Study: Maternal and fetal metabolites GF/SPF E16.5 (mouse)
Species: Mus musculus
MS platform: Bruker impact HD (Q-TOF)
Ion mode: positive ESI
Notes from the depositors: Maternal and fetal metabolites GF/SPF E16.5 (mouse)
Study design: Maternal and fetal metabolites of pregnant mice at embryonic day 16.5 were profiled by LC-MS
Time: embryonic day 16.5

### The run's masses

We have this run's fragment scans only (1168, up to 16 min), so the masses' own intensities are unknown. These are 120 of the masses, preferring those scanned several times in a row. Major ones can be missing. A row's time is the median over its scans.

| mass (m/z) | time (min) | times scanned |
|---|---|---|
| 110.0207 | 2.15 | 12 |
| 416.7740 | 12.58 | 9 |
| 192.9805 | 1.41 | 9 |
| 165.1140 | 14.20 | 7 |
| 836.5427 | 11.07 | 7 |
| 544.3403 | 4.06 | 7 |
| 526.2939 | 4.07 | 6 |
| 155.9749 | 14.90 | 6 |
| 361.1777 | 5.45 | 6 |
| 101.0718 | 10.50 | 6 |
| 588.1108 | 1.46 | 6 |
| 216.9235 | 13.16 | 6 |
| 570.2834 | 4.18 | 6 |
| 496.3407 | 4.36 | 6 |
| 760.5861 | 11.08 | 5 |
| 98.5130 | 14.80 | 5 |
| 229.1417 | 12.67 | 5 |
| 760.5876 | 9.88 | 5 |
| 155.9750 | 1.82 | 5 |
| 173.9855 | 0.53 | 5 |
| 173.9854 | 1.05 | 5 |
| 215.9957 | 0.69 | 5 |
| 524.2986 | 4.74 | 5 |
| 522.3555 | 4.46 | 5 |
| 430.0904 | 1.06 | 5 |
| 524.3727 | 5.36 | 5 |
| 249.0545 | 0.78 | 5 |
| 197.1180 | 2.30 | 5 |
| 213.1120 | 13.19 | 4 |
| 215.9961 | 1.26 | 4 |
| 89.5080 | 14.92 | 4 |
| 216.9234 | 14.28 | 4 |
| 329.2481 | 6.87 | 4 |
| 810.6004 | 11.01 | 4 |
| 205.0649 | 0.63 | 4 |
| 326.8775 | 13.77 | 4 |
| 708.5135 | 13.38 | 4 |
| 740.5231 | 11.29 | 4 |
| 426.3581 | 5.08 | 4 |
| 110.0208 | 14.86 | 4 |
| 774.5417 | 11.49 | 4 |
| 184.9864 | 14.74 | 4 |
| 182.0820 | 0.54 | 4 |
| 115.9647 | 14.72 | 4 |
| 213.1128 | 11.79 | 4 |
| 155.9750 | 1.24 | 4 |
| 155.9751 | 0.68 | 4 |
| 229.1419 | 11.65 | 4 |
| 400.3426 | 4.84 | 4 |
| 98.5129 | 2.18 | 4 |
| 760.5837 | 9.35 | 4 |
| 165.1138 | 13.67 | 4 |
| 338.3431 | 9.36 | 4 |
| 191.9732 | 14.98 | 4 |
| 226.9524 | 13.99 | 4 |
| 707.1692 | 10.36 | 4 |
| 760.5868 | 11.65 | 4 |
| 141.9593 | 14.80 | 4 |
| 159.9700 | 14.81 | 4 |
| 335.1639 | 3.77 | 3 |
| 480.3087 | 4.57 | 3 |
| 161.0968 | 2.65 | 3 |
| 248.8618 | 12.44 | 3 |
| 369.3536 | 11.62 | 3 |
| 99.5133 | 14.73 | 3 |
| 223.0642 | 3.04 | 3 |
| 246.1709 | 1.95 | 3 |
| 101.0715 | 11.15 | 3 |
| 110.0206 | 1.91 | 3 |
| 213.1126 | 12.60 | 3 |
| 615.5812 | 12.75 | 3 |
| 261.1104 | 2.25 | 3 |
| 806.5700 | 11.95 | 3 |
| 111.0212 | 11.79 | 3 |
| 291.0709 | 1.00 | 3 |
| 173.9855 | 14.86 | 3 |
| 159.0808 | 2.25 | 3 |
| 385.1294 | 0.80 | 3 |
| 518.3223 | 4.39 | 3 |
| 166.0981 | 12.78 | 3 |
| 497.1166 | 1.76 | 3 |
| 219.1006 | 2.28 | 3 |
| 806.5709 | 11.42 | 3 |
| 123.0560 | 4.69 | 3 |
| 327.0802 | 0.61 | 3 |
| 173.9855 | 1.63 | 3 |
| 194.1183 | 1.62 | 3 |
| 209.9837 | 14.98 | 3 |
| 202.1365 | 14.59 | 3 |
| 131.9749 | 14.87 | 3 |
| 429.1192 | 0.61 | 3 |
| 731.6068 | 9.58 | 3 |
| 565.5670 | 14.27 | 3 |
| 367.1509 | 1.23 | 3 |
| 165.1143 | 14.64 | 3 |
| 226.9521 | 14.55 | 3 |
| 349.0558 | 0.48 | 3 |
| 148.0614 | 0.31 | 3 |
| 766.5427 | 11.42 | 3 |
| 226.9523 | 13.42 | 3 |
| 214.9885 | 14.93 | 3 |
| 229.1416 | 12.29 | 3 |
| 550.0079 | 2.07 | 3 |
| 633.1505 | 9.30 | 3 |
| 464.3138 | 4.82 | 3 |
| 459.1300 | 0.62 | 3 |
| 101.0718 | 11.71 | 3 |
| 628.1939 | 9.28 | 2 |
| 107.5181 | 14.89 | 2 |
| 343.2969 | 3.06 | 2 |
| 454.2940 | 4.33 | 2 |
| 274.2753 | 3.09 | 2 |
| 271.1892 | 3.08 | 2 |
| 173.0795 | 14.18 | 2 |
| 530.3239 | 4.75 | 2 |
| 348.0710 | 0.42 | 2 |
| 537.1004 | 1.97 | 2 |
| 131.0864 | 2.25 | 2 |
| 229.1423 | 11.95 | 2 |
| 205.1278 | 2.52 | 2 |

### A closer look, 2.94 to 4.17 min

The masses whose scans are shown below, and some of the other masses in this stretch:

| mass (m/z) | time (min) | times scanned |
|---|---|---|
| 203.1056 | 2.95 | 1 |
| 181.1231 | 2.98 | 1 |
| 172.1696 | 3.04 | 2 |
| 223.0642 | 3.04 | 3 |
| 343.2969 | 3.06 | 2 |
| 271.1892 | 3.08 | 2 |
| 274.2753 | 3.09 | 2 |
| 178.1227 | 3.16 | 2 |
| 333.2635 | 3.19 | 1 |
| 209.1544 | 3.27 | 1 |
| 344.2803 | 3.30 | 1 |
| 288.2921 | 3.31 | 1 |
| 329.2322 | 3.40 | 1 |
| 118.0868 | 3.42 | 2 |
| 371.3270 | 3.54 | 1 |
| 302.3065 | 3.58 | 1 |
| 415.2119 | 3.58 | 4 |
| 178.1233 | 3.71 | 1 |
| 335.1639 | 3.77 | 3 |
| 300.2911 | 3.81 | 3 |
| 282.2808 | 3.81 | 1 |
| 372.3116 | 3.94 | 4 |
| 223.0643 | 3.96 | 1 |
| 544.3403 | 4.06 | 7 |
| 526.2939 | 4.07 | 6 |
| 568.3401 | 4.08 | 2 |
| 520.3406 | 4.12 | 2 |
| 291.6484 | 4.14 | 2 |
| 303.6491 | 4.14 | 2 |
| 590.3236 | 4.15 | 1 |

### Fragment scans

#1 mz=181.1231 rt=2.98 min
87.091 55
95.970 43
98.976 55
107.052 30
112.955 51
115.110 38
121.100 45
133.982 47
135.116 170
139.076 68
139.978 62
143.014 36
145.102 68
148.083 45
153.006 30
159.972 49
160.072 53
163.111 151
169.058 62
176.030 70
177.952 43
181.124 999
Neutral losses: 2 H2O to 145.102, C3H6 to 139.076, CH2O2 to 135.116. Formula: undetermined. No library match.

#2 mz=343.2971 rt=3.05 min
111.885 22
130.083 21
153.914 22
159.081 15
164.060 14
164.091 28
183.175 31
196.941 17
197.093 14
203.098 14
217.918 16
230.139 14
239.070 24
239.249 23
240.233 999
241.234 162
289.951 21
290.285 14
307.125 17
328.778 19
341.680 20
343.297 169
The ion is C19H39N2O3+. A better scan would help confirm this.

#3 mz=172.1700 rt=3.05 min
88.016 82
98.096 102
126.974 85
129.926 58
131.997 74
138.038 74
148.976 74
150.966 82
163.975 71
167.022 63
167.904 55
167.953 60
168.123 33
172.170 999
Tentative composition C10H22NO+. A better scan would help confirm this.

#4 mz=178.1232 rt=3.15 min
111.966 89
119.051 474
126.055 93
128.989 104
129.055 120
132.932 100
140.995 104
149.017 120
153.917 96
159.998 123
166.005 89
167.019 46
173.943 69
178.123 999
Tentative composition C11H16NO+. A better scan would help confirm this. Some main peaks are unassigned, so the spectrum may be mixed.

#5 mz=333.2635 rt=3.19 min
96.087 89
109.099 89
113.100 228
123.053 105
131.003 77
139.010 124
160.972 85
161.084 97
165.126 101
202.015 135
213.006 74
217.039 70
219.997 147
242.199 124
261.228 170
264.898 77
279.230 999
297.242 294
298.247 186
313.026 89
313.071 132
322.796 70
Ion C18H37O5+, likely [M+H]+ of C18H36O5; structure open. Likely class: Fatty Acyls.
Peaks: m/z 165.126 C11H17O+ | m/z 279.230 C18H31O2+ | m/z 297.242 C18H33O3+
Ranked candidates for C18H36O5 [M+H]+: 9,10,12-trihydroxyoctadecanoic acid, CCCCCCC(O)CC(O)C(O)CCCCCCCC(=O)O 13% | 9,10,13-trihydroxystearic acid, CCCCCC(O)CCC(O)C(O)CCCCCCCC(=O)O 11% | Isophloionolic acid, O=C(O)CCCCCCCC(O)C(O)CCCCCCCCO 10% | 9,10,14-trihydroxyoctadecanoic acid, CCCCC(O)CCCC(O)C(O)CCCCCCCC(=O)O 3% | something else 63%

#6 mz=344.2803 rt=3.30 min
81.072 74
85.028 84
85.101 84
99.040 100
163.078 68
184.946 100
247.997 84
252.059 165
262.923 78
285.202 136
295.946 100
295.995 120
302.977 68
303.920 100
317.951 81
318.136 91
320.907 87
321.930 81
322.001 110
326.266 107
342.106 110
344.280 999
Tentative composition C19H38NO4+.

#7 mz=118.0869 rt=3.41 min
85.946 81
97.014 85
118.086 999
Tentative composition C5H12NO2+.

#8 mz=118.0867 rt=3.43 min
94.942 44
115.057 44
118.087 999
Tentative composition C5H12NO2+. A better scan would help confirm this.

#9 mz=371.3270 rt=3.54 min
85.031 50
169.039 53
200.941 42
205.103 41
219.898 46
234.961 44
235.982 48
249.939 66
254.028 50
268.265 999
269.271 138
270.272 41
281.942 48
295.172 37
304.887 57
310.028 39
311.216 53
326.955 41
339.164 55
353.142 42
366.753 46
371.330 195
Tentative composition C21H43N2O3+. A better scan would help confirm this.

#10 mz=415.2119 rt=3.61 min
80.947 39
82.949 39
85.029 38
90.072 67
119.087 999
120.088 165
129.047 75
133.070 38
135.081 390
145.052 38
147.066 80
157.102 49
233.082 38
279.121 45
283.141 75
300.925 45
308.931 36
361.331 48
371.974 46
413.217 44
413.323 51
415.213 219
Ion C24H31O6+, likely [M+H]+ of C24H30O6; structure open. Some main peaks are unassigned, so the spectrum may be mixed.

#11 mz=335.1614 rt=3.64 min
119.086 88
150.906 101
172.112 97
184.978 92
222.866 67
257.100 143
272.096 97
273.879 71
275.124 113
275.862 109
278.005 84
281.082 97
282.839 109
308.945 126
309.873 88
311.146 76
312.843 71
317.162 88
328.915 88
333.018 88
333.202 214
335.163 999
Formula: undetermined. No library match.

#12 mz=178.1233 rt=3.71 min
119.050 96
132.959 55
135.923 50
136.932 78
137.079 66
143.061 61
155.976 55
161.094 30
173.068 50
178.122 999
Tentative composition C11H16NO+. A better scan would help confirm this.

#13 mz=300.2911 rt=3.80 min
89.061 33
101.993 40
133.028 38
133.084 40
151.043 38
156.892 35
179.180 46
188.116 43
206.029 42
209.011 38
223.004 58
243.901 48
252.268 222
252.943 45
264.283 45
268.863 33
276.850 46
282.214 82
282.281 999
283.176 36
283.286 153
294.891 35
Ion C18H38NO2+, likely [M+H]+ of C18H37NO2; structure open.

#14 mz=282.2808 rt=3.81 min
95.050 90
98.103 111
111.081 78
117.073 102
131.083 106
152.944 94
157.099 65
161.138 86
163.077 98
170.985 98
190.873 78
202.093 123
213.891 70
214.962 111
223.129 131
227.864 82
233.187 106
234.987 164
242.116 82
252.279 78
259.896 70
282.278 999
Tentative composition C18H36NO+. Another ion of the same compound would help confirm this.

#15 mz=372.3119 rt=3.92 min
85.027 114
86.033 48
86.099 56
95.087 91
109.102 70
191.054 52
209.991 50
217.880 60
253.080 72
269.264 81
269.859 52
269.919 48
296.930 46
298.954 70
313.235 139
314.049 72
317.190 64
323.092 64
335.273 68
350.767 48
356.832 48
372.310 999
Tentative composition C21H42NO4+.

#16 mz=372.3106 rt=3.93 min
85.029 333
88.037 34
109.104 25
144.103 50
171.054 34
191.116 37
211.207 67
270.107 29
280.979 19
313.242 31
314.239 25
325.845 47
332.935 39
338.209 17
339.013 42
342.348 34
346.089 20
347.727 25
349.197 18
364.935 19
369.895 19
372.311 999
The ion is C21H42NO4+. Likely class: Fatty Acyls.
Peaks: m/z 85.029 C4H5O2+ | m/z 372.311 C21H42NO4+ precursor

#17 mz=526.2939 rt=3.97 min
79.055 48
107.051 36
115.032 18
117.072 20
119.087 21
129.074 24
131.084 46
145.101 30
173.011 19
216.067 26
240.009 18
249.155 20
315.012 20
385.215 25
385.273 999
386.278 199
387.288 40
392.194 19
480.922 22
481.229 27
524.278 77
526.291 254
lysophosphatidylethanolamine; LPE 22:6; C27H44NO7P; [M+H]+.
Peaks: m/z 79.055 C6H7+ | m/z 131.084 C10H11+ | m/z 385.273 C25H37O3+ | m/z 526.291 C27H45NO7P+ precursor

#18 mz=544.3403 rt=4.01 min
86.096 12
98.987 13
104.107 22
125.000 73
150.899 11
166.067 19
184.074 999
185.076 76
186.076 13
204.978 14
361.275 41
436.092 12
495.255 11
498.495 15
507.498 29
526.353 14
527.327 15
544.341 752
Fragments are those of a lysophosphatidylcholine. Mass fits LPC 20:4, C28H50NO7P, as [M+H]+. Double-bond position and branching are not determined.
Peaks: m/z 125.000 C2H6O4P+ | m/z 361.275 C23H37O3+ | m/z 544.341 C28H51NO7P+ precursor

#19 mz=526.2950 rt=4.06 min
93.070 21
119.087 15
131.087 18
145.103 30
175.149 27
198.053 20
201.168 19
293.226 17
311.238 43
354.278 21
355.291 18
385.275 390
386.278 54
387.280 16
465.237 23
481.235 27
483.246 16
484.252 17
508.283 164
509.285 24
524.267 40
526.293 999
LPE 22:6, C27H44NO7P, [M+H]+; lysophosphatidylethanolamine by its class-specific fragments.
Peaks: m/z 93.070 C7H9+ | m/z 293.226 C22H29+ | m/z 311.238 C22H31O+ | m/z 385.275 C25H37O3+ | m/z 465.237 C25H38O6P+ | m/z 481.235 C25H38O7P+ | m/z 483.246 C25H40O7P+ | m/z 508.283 C27H43NO6P+ | m/z 526.293 C27H45NO7P+ precursor

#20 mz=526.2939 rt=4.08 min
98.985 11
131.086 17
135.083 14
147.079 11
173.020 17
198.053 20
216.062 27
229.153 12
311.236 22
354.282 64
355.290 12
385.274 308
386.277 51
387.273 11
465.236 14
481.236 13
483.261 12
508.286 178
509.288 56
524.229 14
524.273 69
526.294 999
Lipid: LPE 22:6 (C27H44NO7P, [M+H]+).
Peaks: m/z 131.086 C10H11+ | m/z 173.020 C3H10O6P+ | m/z 216.062 C5H15NO6P+ | m/z 385.274 C25H37O3+ | m/z 465.236 C25H38O6P+ | m/z 481.236 C25H38O7P+ | m/z 526.294 C27H45NO7P+ precursor

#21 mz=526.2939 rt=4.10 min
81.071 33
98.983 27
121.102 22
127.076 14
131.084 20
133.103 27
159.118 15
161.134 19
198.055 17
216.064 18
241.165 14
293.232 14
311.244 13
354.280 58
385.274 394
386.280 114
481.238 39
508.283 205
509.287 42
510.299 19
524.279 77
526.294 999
LPE 22:6, C27H44NO7P, [M+H]+; lysophosphatidylethanolamine by its class-specific fragments.
Peaks: m/z 81.071 C6H9+ | m/z 198.055 C12H8NO2+ | m/z 216.064 C12H10NO3+ | m/z 354.280 C24H36NO+ | m/z 385.274 C25H37O3+ | m/z 508.283 C27H43NO6P+ | m/z 526.294 C27H45NO7P+ precursor

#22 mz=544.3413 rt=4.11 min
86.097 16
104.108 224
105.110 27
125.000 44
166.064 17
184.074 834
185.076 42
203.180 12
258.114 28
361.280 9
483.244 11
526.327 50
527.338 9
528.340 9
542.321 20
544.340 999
Lipid: LPC 20:4 (C28H50NO7P, [M+H]+).
Peaks: m/z 125.000 C2H6O4P+ | m/z 526.327 C28H49NO6P+ | m/z 544.340 C28H51NO7P+ precursor

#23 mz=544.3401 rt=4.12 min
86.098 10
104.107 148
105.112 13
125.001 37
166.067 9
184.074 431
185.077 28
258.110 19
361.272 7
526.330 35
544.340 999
Level 3: LPC 20:4 | C28H50NO7P | [M+H]+.
Peaks: m/z 104.107 C5H14NO+ | m/z 125.001 C2H6O4P+ | m/z 526.330 C28H49NO6P+ | m/z 544.340 C28H51NO7P+ precursor

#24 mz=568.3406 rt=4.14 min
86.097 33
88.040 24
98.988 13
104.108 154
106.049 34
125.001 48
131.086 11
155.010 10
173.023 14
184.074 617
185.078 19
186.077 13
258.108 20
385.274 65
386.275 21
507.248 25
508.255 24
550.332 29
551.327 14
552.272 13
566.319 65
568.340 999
Fragments are those of a lysophosphatidylcholine. Mass fits LPC 22:6, C30H50NO7P, as [M+H]+.
Peaks: m/z 86.097 C5H12N+ | m/z 104.108 C5H14NO+ | m/z 106.049 C3H8NO3+ | m/z 385.274 C25H37O3+ | m/z 568.340 C30H51NO7P+ precursor

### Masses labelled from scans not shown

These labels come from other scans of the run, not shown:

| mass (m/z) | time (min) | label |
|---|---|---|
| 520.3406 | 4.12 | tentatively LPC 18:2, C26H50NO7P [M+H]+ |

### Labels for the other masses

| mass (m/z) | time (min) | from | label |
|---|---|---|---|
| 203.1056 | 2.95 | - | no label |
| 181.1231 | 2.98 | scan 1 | no label |
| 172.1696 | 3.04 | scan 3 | tentatively C10H22NO+ |
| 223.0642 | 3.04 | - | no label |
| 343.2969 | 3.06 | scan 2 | probably C19H39N2O3+ |
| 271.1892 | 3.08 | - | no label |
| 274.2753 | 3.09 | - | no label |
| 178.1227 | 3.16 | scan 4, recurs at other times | tentatively C11H16NO+ (the spectrum may be mixed) (perhaps background, or a peak's tail) |
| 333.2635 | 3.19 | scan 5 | probably C18H36O5 [M+H]+ |
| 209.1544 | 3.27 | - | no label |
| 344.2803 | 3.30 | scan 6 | tentatively C19H38NO4+ |
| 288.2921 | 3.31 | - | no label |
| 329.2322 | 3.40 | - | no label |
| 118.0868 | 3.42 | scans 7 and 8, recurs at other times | tentatively C5H12NO2+ (perhaps background, or a peak's tail) |
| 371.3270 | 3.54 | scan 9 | tentatively C21H43N2O3+ |
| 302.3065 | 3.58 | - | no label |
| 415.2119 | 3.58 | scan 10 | probably C24H30O6 [M+H]+ (the spectrum may be mixed) |
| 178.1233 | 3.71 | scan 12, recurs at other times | tentatively C11H16NO+ (perhaps background, or a peak's tail) |
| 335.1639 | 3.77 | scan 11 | no label |
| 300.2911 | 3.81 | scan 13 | probably C18H37NO2 [M+H]+ |
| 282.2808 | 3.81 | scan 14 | tentatively C18H36NO+ |
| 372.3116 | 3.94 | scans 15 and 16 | tentatively C21H42NO4+ |
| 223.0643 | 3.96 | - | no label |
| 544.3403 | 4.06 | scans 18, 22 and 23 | LPC 20:4, C28H50NO7P [M+H]+ |
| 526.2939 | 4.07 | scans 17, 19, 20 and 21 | LPE 22:6, C27H44NO7P [M+H]+ |
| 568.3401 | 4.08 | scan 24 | LPC 22:6, C30H50NO7P [M+H]+ |
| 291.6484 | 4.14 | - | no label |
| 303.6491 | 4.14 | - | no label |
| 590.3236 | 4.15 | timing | probably [M+Na]+ of the molecule that gives 568.3401 (LPC 22:6) |

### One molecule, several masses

- At 4.08 min, 2 masses probably come from one molecule, LPC 22:6 (C30H50NO7P): 568.3401 [M+H]+ and 590.3236 [M+Na]+.